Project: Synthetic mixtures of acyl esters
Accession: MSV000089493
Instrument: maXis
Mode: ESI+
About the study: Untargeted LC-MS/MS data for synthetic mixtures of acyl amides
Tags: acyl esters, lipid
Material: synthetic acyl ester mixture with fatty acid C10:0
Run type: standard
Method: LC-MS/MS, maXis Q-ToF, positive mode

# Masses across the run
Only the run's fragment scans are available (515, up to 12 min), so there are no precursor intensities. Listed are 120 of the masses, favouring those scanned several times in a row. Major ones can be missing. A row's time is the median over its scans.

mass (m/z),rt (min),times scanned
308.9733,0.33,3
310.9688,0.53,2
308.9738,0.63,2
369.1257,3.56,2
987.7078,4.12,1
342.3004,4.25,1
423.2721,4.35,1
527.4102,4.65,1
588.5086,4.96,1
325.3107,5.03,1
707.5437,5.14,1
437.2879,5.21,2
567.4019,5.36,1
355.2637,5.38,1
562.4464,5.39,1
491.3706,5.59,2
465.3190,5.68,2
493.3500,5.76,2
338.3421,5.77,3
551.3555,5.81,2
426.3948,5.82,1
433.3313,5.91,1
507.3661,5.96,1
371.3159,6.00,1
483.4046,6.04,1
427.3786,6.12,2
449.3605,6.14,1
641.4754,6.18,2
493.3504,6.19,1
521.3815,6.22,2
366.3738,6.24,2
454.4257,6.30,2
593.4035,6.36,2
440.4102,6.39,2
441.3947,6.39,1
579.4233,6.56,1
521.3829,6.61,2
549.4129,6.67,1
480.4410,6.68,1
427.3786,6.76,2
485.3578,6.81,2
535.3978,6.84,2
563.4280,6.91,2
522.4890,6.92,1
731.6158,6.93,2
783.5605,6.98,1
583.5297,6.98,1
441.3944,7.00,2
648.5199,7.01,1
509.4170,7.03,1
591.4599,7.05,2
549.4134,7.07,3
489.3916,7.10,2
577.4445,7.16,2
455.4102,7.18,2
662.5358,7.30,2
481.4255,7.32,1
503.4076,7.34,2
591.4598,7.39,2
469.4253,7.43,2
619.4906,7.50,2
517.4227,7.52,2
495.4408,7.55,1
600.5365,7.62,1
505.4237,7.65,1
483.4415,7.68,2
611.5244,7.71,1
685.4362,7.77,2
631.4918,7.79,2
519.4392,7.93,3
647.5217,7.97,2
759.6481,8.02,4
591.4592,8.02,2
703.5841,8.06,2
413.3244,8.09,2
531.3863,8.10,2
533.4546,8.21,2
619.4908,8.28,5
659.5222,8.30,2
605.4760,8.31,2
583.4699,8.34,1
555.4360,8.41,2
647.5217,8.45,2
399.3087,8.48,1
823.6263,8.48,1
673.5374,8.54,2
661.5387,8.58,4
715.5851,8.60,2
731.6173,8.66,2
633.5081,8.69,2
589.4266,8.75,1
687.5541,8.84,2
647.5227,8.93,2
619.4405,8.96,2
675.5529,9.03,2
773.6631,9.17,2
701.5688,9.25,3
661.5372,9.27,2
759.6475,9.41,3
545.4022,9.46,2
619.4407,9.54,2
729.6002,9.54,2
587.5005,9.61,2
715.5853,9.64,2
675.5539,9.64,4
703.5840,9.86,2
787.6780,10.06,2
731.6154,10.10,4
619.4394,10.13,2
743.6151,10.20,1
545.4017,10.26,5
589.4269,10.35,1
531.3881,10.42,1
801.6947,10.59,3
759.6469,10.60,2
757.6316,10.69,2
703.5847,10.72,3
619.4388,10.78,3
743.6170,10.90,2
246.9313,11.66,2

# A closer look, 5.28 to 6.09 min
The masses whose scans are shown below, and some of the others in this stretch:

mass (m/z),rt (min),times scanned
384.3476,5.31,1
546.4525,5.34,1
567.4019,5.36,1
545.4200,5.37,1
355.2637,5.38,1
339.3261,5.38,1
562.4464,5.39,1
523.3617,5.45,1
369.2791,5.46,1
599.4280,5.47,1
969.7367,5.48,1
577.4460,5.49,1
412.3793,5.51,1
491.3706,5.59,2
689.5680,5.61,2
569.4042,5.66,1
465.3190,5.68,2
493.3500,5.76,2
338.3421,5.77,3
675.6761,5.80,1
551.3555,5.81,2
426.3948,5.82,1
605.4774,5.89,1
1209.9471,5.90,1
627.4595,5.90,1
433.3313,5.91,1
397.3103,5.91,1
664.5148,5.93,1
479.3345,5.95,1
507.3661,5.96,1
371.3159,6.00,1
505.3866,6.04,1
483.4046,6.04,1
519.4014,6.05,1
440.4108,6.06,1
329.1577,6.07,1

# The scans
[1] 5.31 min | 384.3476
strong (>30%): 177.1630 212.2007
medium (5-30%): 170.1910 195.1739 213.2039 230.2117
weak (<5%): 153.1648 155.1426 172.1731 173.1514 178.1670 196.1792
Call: Ion formula C23H46NO3+; adduct and structure open.
Possible structures for C23H45NO3 [M+H]+ (probability): 3-(decanoylamino)propyl decanoate, CCCCCCCCCC(=O)NCCCOC(=O)CCCCCCCCC (13%) | something else (87%)

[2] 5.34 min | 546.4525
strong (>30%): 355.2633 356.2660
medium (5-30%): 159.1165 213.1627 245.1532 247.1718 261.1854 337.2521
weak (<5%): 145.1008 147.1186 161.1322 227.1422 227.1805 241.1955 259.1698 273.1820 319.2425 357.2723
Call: Assigned product ions: 261.1854 C17H25O2+, 245.1532 C16H21O2+, 213.1627 C16H21+, 159.1165 C12H15+. Ion formula probably C34H60NO4+. Some main peaks are unassigned, so the spectrum may be mixed.

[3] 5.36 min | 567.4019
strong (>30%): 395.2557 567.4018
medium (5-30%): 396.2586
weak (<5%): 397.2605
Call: Ion formula C34H56NaO5+; adduct and structure open. Likely class: Steroids and steroid derivatives. Another ion of the same compound would help confirm this.

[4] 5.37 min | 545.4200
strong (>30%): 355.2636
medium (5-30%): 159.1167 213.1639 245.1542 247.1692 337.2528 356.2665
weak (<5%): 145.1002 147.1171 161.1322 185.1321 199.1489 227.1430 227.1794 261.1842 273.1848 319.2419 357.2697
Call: Ion formula C34H57O5+; adduct and structure open. Likely class: Steroids and steroid derivatives.
Possible structures (probability): CCCCCCCCCC(=O)OC1CCC2(C)C(C1)CC(O)C1C2CC(O)C2(C)C(C(C)CCC(=O)O)CCC12 as [M+H-H2O]+ (24%) | CC(C)=CCCC(C)=CCOC(=O)CCC(C)C1CCC2C3C(O)CC4CC(O)CCC4(C)C3CC(O)C12C as [M+H]+ (13%) | CCCCCC=CC=CCOC(=O)CCC(C)C1CCC2C3C(O)CC4CC(O)CCC4(C)C3CC(O)C12C as [M+H]+ (in silico) (3%) | something else (60%)

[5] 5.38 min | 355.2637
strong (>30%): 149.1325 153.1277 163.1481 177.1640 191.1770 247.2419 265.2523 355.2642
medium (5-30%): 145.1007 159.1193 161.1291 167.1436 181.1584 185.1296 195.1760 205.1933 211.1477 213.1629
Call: Ion formula probably C24H35O2+.

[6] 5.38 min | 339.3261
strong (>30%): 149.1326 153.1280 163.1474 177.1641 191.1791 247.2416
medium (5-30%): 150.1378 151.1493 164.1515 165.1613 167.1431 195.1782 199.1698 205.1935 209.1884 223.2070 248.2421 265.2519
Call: C22H43O2+; most likely C22H42O2 as [M+H]+. No structure assigned.

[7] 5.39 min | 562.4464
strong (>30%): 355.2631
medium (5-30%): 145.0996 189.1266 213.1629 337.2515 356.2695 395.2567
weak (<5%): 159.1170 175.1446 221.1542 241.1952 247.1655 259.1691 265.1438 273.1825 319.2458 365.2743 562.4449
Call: Ion formula probably C34H60NO5+. Another ion of the same compound would help confirm this. Some main peaks are unassigned, so the spectrum may be mixed.

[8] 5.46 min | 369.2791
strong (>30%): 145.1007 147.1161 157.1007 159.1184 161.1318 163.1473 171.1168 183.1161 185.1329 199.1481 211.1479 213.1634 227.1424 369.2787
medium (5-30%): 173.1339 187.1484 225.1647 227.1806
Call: Peaks explained: 213.1634 C16H21+, 161.1318 C12H17+, 147.1161 C11H15+, 145.1007 C11H13+. Ion formula C25H37O2+; adduct and structure open. Likely class: Steroids and steroid derivatives.

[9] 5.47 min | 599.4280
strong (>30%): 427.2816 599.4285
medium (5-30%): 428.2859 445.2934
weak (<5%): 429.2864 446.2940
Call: Ion formula probably C35H60NaO6+. Likely class: Steroids and steroid derivatives.

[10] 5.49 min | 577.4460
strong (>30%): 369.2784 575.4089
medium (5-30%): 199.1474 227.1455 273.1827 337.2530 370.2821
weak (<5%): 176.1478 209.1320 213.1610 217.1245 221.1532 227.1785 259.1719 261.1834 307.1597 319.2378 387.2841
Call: Ion formula probably C35H61O6+. Some main peaks are unassigned, so the spectrum may be mixed.

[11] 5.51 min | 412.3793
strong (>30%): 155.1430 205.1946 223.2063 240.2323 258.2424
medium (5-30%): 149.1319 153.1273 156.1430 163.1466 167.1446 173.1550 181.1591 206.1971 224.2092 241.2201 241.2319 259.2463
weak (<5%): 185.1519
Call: Assigned ions: 240.2323 C15H30NO+, 223.2063 C15H27O+, 205.1946 C15H25+. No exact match. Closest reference: a known compound, CCCCCCCCCC(=O)OCCCCCCCCCCCCCCC(=O)O ([M+H]+ 413.3625), shifted by -0.9840 (+HN -O). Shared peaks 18, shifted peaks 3. That gives C25H49NO3 ([M+H]+). The link is tentative.

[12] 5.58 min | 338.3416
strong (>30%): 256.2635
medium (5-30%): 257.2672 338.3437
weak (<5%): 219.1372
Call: Ion formula C22H44NO+; adduct and structure open.
Possible structures for C22H43NO [M+H]+ (probability): N-cyclohexylhexadecanamide, CCCCCCCCCCCCCCCC(=O)NC1CCCCC1 (27%) | something else (73%)

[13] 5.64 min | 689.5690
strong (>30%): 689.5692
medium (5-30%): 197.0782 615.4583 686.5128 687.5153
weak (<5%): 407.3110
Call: Ion formula probably C41H78NaO6+.

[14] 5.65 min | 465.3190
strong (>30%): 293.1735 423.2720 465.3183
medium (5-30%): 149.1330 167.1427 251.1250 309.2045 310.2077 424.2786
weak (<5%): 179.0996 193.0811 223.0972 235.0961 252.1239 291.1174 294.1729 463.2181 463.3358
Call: Ion formula probably C25H46NaO6+. This scan alone may not settle the call.

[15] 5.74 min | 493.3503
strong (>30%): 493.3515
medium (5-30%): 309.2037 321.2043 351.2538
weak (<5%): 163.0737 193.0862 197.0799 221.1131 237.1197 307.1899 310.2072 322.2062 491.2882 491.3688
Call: Assigned ions: 351.2538 C21H35O4+, 321.2043 C17H30NaO4+, 309.2037 C16H30NaO4+, 193.0862 C11H13O3+. Ion formula probably C27H50NaO6+.

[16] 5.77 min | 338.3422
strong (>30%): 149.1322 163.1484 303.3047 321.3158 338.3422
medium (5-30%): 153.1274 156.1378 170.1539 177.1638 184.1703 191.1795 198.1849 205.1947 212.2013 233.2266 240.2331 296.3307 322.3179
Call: Tentatively the lipid FA 22:1 amide (C22H43NO, [M+H]+).

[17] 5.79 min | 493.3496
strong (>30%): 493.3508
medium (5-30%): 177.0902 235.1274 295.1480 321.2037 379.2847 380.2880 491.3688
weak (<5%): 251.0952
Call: Ion formula probably C27H50NaO6+. This scan alone may not settle the call.

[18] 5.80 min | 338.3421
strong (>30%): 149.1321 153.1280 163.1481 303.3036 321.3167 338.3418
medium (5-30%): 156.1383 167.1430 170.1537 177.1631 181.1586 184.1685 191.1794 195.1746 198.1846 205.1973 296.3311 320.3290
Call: Ion formula C22H44NO+; adduct and structure open.

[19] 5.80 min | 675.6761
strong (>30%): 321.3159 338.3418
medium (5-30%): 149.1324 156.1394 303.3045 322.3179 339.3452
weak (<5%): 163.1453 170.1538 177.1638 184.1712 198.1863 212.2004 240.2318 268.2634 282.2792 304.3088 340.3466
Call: Comes out with scan 16, and together they fit one molecule, C22H43NO, as [M+H]+ there and [2M+H]+ here. The ion is then C44H87N2O2+.

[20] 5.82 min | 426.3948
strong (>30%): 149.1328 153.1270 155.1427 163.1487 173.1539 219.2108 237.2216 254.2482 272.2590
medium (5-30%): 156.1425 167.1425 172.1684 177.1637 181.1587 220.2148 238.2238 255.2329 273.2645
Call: C26H52NO3+; most likely C26H51NO3 as [M+H]+. No structure assigned.

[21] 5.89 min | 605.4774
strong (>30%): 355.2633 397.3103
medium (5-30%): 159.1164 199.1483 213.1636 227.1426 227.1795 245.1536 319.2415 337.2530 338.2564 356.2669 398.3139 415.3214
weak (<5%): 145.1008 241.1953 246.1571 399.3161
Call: C37H65O6+; most likely C37H64O6 as [M+H]+. No structure assigned. Some main peaks are unassigned, so the spectrum may be mixed.

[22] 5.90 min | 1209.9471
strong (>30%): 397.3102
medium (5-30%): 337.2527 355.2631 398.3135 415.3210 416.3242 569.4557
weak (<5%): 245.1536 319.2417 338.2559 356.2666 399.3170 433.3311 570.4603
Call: Comes out with scan 21, and the two masses fit one molecule, C37H64O6, as [M+H]+ there and [2M+H]+ here. The ion is then C74H129O12+.

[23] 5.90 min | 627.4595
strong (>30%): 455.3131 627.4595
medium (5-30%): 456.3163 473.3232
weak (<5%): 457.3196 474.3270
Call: Appears at about the same time as scan 21, and the two masses fit one molecule, C37H64O6, as [M+H]+ there and [M+Na]+ here. So this ion is probably C37H64NaO6+.

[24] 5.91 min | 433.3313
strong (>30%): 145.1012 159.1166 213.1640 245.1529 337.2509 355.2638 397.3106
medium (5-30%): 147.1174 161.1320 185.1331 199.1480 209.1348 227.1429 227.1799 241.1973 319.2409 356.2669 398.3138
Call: Assigned product ions: 397.3106 C27H41O2+, 355.2638 C24H35O2+, 245.1529 C16H21O2+, 213.1640 C16H21+, 159.1166 C12H15+, 145.1012 C11H13+. Ion formula C27H45O4+; adduct and structure open.
Possible structures for C27H46O5 [M+H-H2O]+ (probability): CC(C)OC(=O)CCC(C)C1CCC2C3C(O)CC4CC(O)CCC4(C)C3CC(O)C12C (39%) | CCCOC(=O)CCC(C)C1CCC2C3C(O)CC4CC(O)CCC4(C)C3CC(O)C12C (12%) | CC(C)OC1CC2CC(O)CCC2(C)C2CC(O)C3(C)C(C(C)CCC(=O)O)CCC3C12 (4%) | CC(C)OC1CCC2(C)C(C1)CC(O)C1C2CC(O)C2(C)C(C(C)CCC(=O)O)CCC12 (4%) | something else (41%)

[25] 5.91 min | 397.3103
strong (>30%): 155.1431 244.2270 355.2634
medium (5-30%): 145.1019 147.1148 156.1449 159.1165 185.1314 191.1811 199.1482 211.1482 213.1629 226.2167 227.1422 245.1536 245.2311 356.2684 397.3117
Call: Peaks explained: 355.2634 C24H35O2+, 155.1431 C10H19O+. Ion formula probably C27H41O2+.

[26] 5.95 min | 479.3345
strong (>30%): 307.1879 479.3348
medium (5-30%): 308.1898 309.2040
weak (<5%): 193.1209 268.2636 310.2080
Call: Fragments: 309.2040 C16H30NaO4+, 307.1879 C16H28NaO4+. Ion formula probably C26H48NaO6+.

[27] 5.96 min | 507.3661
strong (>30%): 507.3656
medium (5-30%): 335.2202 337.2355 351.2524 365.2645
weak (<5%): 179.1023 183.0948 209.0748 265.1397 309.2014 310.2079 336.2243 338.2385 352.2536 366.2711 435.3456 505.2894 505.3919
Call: Peaks explained: 351.2524 C21H35O4+, 337.2355 C18H34NaO4+, 335.2202 C18H32NaO4+. Ion formula probably C28H52NaO6+.

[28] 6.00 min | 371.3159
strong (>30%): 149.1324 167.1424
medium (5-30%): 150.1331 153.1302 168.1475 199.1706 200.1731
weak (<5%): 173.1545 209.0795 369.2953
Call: Fragment formulas: 167.1424 C11H19O+, 149.1324 C11H17+. C22H43O4+; most likely C22H42O4 as [M+H]+. No structure assigned. Likely class: Fatty Acyls.

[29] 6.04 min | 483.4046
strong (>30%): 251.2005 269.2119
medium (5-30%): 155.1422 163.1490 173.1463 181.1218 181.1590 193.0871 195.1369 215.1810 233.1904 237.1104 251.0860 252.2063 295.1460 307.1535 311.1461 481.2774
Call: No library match. Candidate ion formulas, none certain: C29H55O5+, score 0.67. If right, neutral C29H54O5, [M+H]+.

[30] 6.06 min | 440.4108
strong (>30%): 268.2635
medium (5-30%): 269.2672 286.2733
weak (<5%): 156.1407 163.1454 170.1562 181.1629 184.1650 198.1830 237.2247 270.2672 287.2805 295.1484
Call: Peaks explained: 286.2733 C17H36NO2+, 268.2635 C17H34NO+. C27H54NO3+; most likely C27H53NO3 as [M+H]+. No structure assigned.

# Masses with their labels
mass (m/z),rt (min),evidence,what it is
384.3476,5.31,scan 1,C23H46NO3+
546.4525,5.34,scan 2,tentatively C34H60NO4+ (the spectrum may be mixed)
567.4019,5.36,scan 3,probably C34H56NaO5+
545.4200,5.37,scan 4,C34H57O5+
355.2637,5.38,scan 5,tentatively C24H35O2+
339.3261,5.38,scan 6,probably C22H42O2 [M+H]+
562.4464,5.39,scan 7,tentatively C34H60NO5+ (the spectrum may be mixed)
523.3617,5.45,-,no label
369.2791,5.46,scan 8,C25H37O2+
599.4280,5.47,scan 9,tentatively C35H60NaO6+
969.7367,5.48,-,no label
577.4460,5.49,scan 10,tentatively C35H61O6+ (the spectrum may be mixed)
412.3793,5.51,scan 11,probably C25H49NO3 [M+H]+
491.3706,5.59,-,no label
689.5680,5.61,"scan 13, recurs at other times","tentatively C41H78NaO6+ (perhaps background, or a peak's tail)"
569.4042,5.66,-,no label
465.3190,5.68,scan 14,tentatively C25H46NaO6+
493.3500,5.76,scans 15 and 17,tentatively C27H50NaO6+
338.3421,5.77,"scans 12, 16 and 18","tentatively FA 22:1 amide, C22H43NO [M+H]+, usually a lab contaminant"
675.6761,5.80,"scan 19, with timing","probably [2M+H]+ of the molecule that gives 338.3421 (tentatively FA 22:1 amide), usually a lab contaminant"
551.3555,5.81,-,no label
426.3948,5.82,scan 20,probably C26H51NO3 [M+H]+
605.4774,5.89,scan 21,probably C37H64O6 [M+H]+ (the spectrum may be mixed)
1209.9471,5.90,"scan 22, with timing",probably [2M+H]+ of the molecule that gives 605.4774 (C37H64O6)
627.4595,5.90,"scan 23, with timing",probably [M+Na]+ of the molecule that gives 605.4774 (C37H64O6)
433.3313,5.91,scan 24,C27H45O4+
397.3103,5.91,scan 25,tentatively C27H41O2+
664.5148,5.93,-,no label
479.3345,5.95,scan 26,tentatively C26H48NaO6+
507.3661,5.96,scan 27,tentatively C28H52NaO6+
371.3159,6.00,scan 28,probably C22H42O4 [M+H]+
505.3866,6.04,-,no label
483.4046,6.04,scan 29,no label
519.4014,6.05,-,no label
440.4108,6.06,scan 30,probably C27H53NO3 [M+H]+
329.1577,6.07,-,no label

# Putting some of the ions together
- At 5.77 min, 2 masses probably come from one molecule, tentatively FA 22:1 amide (C22H43NO), usually a lab contaminant: 338.3421 [M+H]+ and 675.6761 [2M+H]+.
- At 5.89 min, 3 masses probably come from one molecule, C37H64O6: 605.4774 [M+H]+, 627.4595 [M+Na]+ and 1209.9471 [2M+H]+.